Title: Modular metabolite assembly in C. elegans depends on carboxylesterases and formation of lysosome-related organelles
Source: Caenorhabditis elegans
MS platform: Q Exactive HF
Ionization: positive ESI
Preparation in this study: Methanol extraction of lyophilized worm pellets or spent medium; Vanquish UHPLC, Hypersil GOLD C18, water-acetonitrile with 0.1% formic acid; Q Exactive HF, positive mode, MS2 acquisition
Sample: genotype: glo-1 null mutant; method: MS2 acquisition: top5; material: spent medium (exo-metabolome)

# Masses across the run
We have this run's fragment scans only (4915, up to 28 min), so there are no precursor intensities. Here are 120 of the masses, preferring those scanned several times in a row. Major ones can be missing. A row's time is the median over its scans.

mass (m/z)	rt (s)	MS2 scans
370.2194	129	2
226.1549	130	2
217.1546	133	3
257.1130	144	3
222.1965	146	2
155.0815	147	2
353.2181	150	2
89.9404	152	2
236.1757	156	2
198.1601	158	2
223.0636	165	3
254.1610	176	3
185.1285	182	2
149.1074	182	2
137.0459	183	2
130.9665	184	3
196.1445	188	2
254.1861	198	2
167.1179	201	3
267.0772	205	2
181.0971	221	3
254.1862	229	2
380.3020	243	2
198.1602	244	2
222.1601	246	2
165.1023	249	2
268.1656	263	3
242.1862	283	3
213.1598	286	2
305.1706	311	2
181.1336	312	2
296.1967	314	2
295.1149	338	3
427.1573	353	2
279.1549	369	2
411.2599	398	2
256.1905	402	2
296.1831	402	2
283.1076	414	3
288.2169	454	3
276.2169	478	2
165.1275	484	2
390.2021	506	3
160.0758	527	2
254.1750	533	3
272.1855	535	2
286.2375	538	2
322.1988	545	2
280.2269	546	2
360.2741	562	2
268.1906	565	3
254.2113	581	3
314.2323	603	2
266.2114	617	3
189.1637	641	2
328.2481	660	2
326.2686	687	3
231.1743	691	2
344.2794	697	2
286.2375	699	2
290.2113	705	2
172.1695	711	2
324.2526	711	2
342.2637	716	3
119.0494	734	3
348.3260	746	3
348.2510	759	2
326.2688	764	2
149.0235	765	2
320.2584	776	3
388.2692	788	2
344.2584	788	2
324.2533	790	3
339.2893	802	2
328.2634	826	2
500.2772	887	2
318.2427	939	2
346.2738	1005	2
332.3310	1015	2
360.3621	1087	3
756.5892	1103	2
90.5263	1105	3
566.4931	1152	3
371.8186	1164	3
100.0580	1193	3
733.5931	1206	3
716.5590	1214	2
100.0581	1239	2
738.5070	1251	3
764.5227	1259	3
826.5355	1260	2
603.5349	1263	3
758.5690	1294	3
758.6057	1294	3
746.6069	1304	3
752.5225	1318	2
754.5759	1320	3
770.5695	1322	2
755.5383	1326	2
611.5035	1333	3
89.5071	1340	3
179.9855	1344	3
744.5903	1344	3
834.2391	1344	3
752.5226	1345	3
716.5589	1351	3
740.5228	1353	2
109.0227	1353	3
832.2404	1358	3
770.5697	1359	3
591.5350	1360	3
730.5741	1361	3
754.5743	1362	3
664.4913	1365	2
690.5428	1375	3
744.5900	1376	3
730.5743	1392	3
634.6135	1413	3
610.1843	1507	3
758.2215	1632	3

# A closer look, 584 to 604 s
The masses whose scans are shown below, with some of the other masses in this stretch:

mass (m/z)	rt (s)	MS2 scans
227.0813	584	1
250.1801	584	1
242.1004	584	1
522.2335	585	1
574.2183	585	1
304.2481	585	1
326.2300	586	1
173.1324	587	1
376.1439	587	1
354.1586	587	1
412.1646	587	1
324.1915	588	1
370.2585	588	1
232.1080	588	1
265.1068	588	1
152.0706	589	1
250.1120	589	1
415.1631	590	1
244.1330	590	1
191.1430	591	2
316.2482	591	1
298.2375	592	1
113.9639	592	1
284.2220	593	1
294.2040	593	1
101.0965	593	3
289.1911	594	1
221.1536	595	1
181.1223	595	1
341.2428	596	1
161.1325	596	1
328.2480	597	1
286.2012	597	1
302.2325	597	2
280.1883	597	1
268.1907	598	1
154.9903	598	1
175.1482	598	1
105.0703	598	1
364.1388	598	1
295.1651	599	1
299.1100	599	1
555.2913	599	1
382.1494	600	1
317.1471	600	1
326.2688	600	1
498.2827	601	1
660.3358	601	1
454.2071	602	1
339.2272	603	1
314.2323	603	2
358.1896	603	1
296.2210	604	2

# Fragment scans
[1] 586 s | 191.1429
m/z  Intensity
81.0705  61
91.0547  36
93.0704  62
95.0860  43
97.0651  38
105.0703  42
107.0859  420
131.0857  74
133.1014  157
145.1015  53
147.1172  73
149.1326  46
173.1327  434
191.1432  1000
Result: Ion formula C13H19O+; adduct and structure open.
Peak assignments:
  191.1432 C13H19O+ (precursor)
  173.1327 C13H17+
  149.1326 C11H17+
  147.1172 C11H15+
  145.1015 C11H13+
  133.1014 C10H13+
  131.0857 C10H11+
  107.0859 C8H11+
  105.0703 C8H9+
  97.0651 C6H9O+
  95.0860 C7H11+
  93.0704 C7H9+
  91.0547 C7H7+
  81.0705 C6H9+

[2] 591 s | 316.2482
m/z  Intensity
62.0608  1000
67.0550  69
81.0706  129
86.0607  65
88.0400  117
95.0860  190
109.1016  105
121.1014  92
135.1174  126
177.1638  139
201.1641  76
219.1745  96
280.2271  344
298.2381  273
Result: Ion formula C17H34NO4+; adduct and structure open.
Peak assignments:
  298.2381 C17H32NO3+
  219.1745 C15H23O+
  201.1641 C15H21+
  135.1174 C10H15+
  121.1014 C9H13+
  109.1016 C8H13+
  95.0860 C7H11+
  88.0400 C3H6NO2+
  86.0607 C4H8NO+
  81.0706 C6H9+
  67.0550 C5H7+
  62.0608 C2H8NO+

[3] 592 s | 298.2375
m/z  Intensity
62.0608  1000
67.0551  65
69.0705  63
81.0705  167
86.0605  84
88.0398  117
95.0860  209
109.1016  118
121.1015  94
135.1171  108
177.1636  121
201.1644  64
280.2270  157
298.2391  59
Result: Ion formula C17H32NO3+; adduct and structure open.
Peak assignments:
  298.2391 C17H32NO3+ (precursor)
  201.1644 C15H21+
  177.1636 C13H21+
  135.1171 C10H15+
  121.1015 C9H13+
  109.1016 C8H13+
  95.0860 C7H11+
  88.0398 C3H6NO2+
  86.0605 C4H8NO+
  81.0705 C6H9+
  69.0705 C5H9+
  67.0551 C5H7+
  62.0608 C2H8NO+

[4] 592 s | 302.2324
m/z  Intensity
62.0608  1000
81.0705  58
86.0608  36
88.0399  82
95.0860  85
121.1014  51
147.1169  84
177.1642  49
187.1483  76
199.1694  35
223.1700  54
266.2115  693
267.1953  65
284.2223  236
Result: Likely formula C16H31NO4 ([M+H]+, ion C16H32NO4+).
Peak assignments:
  284.2223 C16H30NO3+
  223.1700 C14H23O2+
  187.1483 C14H19+
  177.1642 C13H21+
  147.1169 C11H15+
  121.1014 C9H13+
  95.0860 C7H11+
  88.0399 C3H6NO2+
  81.0705 C6H9+
  62.0608 C2H8NO+

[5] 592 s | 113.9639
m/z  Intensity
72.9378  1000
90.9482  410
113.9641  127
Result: Likely iron adduct ion: FeC2H4NO+.

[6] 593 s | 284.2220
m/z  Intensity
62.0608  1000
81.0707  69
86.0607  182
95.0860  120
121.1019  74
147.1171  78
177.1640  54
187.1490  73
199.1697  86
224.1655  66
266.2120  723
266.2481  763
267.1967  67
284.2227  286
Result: Likely formula C16H29NO3 ([M+H]+, ion C16H30NO3+).
Peak assignments:
  284.2227 C16H30NO3+ (precursor)
  267.1967 C16H27O3+
  266.2120 C16H28NO2+
  224.1655 C13H22NO2+
  199.1697 C12H23O2+
  187.1490 C14H19+
  177.1640 C13H21+
  147.1171 C11H15+
  121.1019 C9H13+
  95.0860 C7H11+
  86.0607 C4H8NO+
  81.0707 C6H9+
  62.0608 C2H8NO+

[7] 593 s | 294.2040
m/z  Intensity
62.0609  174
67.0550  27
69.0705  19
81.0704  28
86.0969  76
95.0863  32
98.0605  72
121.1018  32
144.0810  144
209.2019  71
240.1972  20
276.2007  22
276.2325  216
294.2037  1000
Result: Ion formula C15H29NNaO3+; adduct and structure open. Another ion of the same compound would help confirm this.

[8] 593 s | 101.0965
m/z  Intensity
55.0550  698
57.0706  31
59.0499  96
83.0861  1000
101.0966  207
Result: Likely formula C6H12O ([M+H]+, ion C6H13O+).
Structure candidates for C6H12O [M+H]+, most likely first:
  Ethyl isopropyl ketone, CCC(=O)C(C)C, p=0.12
  Methyl isobutyl ketone, CC(=O)CC(C)C, p=0.03
  other, p=0.85
Peak assignments:
  101.0966 C6H13O+ (precursor)
  83.0861 C6H11+
  59.0499 C3H7O+
  55.0550 C4H7+

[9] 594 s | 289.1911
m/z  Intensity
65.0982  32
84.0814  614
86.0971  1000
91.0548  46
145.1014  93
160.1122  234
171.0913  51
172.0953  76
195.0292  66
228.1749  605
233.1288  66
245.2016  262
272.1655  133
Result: Likely formula C17H24N2O2 ([M+H]+, ion C17H25N2O2+).
Peak assignments:
  272.1655 C17H22NO2+
  245.2016 C16H25N2+
  233.1288 C13H17N2O2+
  228.1749 C16H22N+
  160.1122 C11H14N+
  145.1014 C11H13+
  91.0548 C7H7+
  86.0971 C5H12N+
  84.0814 C5H10N+

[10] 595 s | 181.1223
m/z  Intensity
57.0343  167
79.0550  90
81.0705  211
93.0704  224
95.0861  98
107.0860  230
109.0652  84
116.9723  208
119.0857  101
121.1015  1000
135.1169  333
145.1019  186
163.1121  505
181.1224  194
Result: Likely formula C11H16O2 ([M+H]+, ion C11H17O2+).
Peak assignments:
  181.1224 C11H17O2+ (precursor)
  163.1121 C11H15O+
  145.1019 C11H13+
  135.1169 C10H15+
  121.1015 C9H13+
  119.0857 C9H11+
  109.0652 C7H9O+
  107.0860 C8H11+
  95.0861 C7H11+
  93.0704 C7H9+
  81.0705 C6H9+
  79.0550 C6H7+
  57.0343 C3H5O+

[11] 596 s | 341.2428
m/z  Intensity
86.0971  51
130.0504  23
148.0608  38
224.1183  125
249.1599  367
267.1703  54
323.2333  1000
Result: Neutral losses: H2O to 323.2333. Low-mass fragments fit 86.0971 C5H12N+.

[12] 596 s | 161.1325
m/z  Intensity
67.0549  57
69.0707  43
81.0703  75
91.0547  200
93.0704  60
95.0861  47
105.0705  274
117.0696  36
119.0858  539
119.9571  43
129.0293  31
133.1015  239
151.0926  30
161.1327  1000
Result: Ion formula C12H17+; adduct and structure open.
Peak assignments:
  161.1327 C12H17+ (precursor)
  133.1015 C10H13+
  119.0858 C9H11+
  117.0696 C9H9+
  105.0705 C8H9+
  95.0861 C7H11+
  93.0704 C7H9+
  91.0547 C7H7+
  81.0703 C6H9+
  69.0707 C5H9+
  67.0549 C5H7+

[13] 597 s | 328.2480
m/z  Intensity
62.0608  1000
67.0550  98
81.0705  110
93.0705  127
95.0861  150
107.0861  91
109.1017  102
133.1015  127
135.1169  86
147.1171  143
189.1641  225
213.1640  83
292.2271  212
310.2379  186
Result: A weak lead: NAE 16:2;O2, C18H33NO4, [M+H]+.
Peak assignments:
  213.1640 C16H21+
  147.1171 C11H15+
  135.1169 C10H15+
  133.1015 C10H13+
  109.1017 C8H13+
  107.0861 C8H11+
  95.0861 C7H11+
  93.0705 C7H9+
  81.0705 C6H9+
  67.0550 C5H7+
  62.0608 C2H8NO+

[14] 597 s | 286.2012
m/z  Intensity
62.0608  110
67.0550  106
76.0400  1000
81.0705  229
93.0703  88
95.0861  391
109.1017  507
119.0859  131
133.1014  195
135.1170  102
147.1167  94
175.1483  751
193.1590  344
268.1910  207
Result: Ion formula C15H28NO4+; adduct and structure open. Likely class: Carboxylic acids and derivatives.
Peak assignments:
  268.1910 C15H26NO3+
  193.1590 C13H21O+
  175.1483 C13H19+
  147.1167 C11H15+
  135.1170 C10H15+
  133.1014 C10H13+
  119.0859 C9H11+
  109.1017 C8H13+
  95.0861 C7H11+
  93.0703 C7H9+
  81.0705 C6H9+
  76.0400 C2H6NO2+
  67.0550 C5H7+
  62.0608 C2H8NO+

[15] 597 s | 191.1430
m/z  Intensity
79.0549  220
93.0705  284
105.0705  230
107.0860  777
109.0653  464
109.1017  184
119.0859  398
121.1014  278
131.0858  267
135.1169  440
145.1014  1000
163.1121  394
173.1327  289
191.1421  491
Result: Ion formula C13H19O+; adduct and structure open.
Peak assignments:
  191.1421 C13H19O+ (precursor)
  173.1327 C13H17+
  163.1121 C11H15O+
  145.1014 C11H13+
  135.1169 C10H15+
  131.0858 C10H11+
  121.1014 C9H13+
  119.0859 C9H11+
  109.1017 C8H13+
  109.0653 C7H9O+
  107.0860 C8H11+
  105.0705 C8H9+
  93.0705 C7H9+
  79.0549 C6H7+

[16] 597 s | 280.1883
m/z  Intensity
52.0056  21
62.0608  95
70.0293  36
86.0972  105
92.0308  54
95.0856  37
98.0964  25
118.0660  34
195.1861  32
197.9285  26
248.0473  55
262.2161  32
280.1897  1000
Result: Likely formula C14H27NO3 ([M+Na]+, ion C14H27NNaO3+). Another ion of the same compound would help confirm this.
Peak assignments:
  280.1897 C14H27NNaO3+ (precursor)
  118.0660 C8H8N+
  98.0964 C6H12N+
  95.0856 C7H11+
  86.0972 C5H12N+
  70.0293 C3H4NO+
  62.0608 C2H8NO+

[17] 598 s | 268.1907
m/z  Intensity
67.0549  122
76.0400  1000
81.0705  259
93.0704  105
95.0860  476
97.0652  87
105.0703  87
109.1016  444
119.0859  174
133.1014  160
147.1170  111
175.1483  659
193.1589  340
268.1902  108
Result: Ion formula C15H26NO3+; adduct and structure open. Likely class: Carboxylic acids and derivatives.
Peak assignments:
  268.1902 C15H26NO3+ (precursor)
  193.1589 C13H21O+
  175.1483 C13H19+
  147.1170 C11H15+
  133.1014 C10H13+
  119.0859 C9H11+
  109.1016 C8H13+
  105.0703 C8H9+
  97.0652 C6H9O+
  95.0860 C7H11+
  93.0704 C7H9+
  81.0705 C6H9+
  76.0400 C2H6NO2+
  67.0549 C5H7+

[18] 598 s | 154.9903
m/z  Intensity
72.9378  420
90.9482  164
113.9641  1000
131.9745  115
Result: Likely inorganic or metal-containing ion.

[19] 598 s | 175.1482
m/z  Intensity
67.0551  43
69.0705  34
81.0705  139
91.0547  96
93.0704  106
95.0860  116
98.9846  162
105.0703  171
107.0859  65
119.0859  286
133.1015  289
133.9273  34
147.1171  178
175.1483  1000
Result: Ion formula C13H19+; adduct and structure open.
Structure candidates for C13H20O [M+H-H2O]+, most likely first:
  2,5,5-trimethyl-1,3,6,7-tetrahydronaphthalen-2-ol, CC1(O)CC=C2C(=CCCC2(C)C)C1, p=0.12
  CC1=CC2=CC(O)CC(C)(C)C2CC1 (in silico), p=0.03
  other, p=0.85
Peak assignments:
  175.1483 C13H19+ (precursor)
  147.1171 C11H15+
  133.1015 C10H13+
  119.0859 C9H11+
  107.0859 C8H11+
  105.0703 C8H9+
  95.0860 C7H11+
  93.0704 C7H9+
  91.0547 C7H7+
  81.0705 C6H9+
  69.0705 C5H9+
  67.0551 C5H7+

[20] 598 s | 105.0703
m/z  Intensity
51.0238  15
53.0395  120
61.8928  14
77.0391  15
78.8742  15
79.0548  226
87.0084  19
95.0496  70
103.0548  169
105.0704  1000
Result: Ion formula C8H9+; adduct and structure open.
Peak assignments:
  105.0704 C8H9+ (precursor)
  79.0548 C6H7+
  77.0391 C6H5+
  53.0395 C4H5+
  51.0238 C4H3+

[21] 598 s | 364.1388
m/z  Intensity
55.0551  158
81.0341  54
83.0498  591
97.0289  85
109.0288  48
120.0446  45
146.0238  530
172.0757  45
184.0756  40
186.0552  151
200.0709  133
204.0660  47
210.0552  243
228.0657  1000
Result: Ion formula C18H22NO7+; adduct and structure open. Another ion of the same compound would help confirm this.
Peak assignments:
  228.0657 C13H10NO3+
  204.0660 C11H10NO3+
  200.0709 C12H10NO2+
  186.0552 C11H8NO2+
  172.0757 C11H10NO+
  120.0446 C7H6NO+
  109.0288 C6H5O2+
  97.0289 C5H5O2+
  83.0498 C5H7O+
  81.0341 C5H5O+
  55.0551 C4H7+

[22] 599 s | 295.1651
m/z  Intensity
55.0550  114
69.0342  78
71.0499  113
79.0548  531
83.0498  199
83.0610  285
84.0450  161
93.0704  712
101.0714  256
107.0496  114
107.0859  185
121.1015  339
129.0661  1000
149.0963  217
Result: Likely formula C15H22N2O4 ([M+H]+, ion C15H23N2O4+). Likely class: Carboxylic acids and derivatives.
Peak assignments:
  149.0963 C10H13O+
  129.0661 C5H9N2O2+
  121.1015 C9H13+
  107.0859 C8H11+
  107.0496 C7H7O+
  101.0714 C4H9N2O+
  93.0704 C7H9+
  84.0450 C4H6NO+
  83.0610 C4H7N2+
  83.0498 C5H7O+
  79.0548 C6H7+
  71.0499 C4H7O+
  69.0342 C4H5O+
  55.0550 C4H7+

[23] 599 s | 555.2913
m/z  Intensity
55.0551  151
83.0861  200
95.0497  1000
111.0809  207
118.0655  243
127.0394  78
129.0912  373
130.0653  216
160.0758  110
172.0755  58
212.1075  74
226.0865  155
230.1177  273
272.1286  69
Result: Ion formula probably C27H43N2O10+.
Peak assignments:
  272.1286 C16H18NO3+
  230.1177 C14H16NO2+
  226.0865 C14H12NO2+
  212.1075 C14H14NO+
  172.0755 C11H10NO+
  160.0758 C10H10NO+
  130.0653 C9H8N+
  129.0912 C7H13O2+
  127.0394 C6H7O3+
  118.0655 C8H8N+
  111.0809 C7H11O+
  95.0497 C6H7O+
  83.0861 C6H11+
  55.0551 C4H7+

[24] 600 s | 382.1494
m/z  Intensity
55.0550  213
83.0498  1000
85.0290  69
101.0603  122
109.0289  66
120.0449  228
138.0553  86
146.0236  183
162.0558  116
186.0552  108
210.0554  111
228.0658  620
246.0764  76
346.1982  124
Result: Likely formula C18H23NO8 ([M+H]+, ion C18H24NO8+).
Structure candidates for C18H23NO8 [M+H]+, most likely first:
  CC=C(C)C(=O)OCC1OC(OC(=O)c2ccccc2N)C(O)C(O)C1O, p=0.16
  CC=C(C)C(=O)OCC1OC(Nc2ccccc2C(=O)O)C(O)C(O)C1O (in silico), p=0.05
  other, p=0.79
Peak assignments:
  246.0764 C13H12NO4+
  210.0554 C13H8NO2+
  186.0552 C11H8NO2+
  162.0558 C9H8NO2+
  138.0553 C7H8NO2+
  120.0449 C7H6NO+
  109.0289 C6H5O2+
  101.0603 C5H9O2+
  85.0290 C4H5O2+
  83.0498 C5H7O+
  55.0550 C4H7+

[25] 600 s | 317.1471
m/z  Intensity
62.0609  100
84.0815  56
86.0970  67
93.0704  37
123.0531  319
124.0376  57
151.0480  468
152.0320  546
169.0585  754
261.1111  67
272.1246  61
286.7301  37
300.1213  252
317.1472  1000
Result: Comes out with scan 22, and the two masses fit one molecule, C15H22N2O4, as [M+H]+ there and [M+Na]+ here. So this ion is probably C15H22N2NaO4+.
Peak assignments:
  317.1472 C15H22N2NaO4+ (precursor)
  300.1213 C15H19NNaO4+
  261.1111 C13H18NaO4+
  169.0585 C5H10N2NaO3+
  152.0320 C5H7NNaO3+
  151.0480 C5H8N2NaO2+
  124.0376 C4H7NNaO2+
  123.0531 C4H8N2NaO+
  93.0704 C7H9+
  86.0970 C5H12N+
  84.0815 C5H10N+
  62.0609 C2H8NO+

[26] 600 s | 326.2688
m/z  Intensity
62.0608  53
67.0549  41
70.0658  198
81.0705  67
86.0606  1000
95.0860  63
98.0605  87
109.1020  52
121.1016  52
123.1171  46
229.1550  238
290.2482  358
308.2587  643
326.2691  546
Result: Ion formula C19H36NO3+; adduct and structure open.
Peak assignments:
  326.2691 C19H36NO3+ (precursor)
  290.2482 C19H32NO+
  123.1171 C9H15+
  121.1016 C9H13+
  109.1020 C8H13+
  98.0605 C5H8NO+
  95.0860 C7H11+
  86.0606 C4H8NO+
  81.0705 C6H9+
  70.0658 C4H8N+
  67.0549 C5H7+
  62.0608 C2H8NO+

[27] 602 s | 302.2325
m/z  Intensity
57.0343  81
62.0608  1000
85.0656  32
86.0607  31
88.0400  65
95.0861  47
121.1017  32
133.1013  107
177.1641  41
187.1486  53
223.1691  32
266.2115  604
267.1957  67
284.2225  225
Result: Likely formula C16H31NO4 ([M+H]+, ion C16H32NO4+).
Peak assignments:
  284.2225 C16H30NO3+
  267.1957 C16H27O3+
  187.1486 C14H19+
  177.1641 C13H21+
  133.1013 C10H13+
  95.0861 C7H11+
  88.0400 C3H6NO2+
  62.0608 C2H8NO+
  57.0343 C3H5O+

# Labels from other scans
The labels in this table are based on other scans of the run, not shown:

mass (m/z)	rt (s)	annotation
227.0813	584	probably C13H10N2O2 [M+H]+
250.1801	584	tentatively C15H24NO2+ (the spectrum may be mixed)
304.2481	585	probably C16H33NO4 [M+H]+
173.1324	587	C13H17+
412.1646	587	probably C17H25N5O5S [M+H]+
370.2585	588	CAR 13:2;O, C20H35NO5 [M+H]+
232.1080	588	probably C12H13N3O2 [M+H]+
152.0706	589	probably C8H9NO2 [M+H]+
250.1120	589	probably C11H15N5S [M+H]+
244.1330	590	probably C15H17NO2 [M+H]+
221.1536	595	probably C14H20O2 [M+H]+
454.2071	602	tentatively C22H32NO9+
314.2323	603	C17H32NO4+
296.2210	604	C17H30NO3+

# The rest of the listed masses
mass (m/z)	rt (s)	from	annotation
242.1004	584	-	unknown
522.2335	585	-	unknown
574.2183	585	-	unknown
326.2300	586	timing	probably [M+Na]+ of the molecule that gives 304.2481 (C16H33NO4)
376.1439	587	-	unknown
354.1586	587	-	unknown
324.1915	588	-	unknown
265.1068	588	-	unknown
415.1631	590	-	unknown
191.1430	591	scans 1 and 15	C13H19O+
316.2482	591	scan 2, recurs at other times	C17H34NO4+ (perhaps background, or a peak's tail)
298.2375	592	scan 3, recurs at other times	C17H32NO3+ (perhaps background, or a peak's tail)
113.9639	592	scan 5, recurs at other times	probably an iron adduct ion (perhaps background, or a peak's tail)
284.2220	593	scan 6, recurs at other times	probably C16H29NO3 [M+H]+ (perhaps background, or a peak's tail)
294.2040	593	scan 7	probably C15H29NNaO3+
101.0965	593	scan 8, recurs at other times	probably C6H12O [M+H]+ (perhaps background, or a peak's tail)
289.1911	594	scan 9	probably C17H24N2O2 [M+H]+
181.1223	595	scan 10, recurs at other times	probably C11H16O2 [M+H]+ (perhaps background, or a peak's tail)
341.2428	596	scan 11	unknown
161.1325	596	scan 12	C12H17+
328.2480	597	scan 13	tentatively NAE 16:2;O2, C18H33NO4 [M+H]+
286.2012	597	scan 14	C15H28NO4+
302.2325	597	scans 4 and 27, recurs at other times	probably C16H31NO4 [M+H]+ (perhaps background, or a peak's tail)
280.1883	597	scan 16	probably C14H27NO3 [M+Na]+
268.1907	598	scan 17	C15H26NO3+
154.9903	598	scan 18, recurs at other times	probably an inorganic or metal-containing ion (perhaps background, or a peak's tail)
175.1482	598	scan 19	C13H19+
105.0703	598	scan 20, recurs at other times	C8H9+ (perhaps background, or a peak's tail)
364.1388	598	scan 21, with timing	probably [M+H-H2O]+ of the molecule that gives 382.1494 (C18H23NO8)
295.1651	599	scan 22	probably C15H22N2O4 [M+H]+
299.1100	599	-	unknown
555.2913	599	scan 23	tentatively C27H43N2O10+
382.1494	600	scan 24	probably C18H23NO8 [M+H]+
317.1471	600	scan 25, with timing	probably [M+Na]+ of the molecule that gives 295.1651 (C15H22N2O4)
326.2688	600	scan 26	C19H36NO3+
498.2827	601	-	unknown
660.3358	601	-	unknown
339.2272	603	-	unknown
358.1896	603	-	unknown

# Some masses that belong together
- At 585 s, 2 masses probably come from one molecule, C16H33NO4: 304.2481 [M+H]+ and 326.2300 [M+Na]+.
- At 599 s, 2 masses probably come from one molecule, C15H22N2O4: 295.1651 [M+H]+ and 317.1471 [M+Na]+.
- At 600 s, 2 masses probably come from one molecule, C18H23NO8: 382.1494 [M+H]+ and 364.1388 [M+H-H2O]+.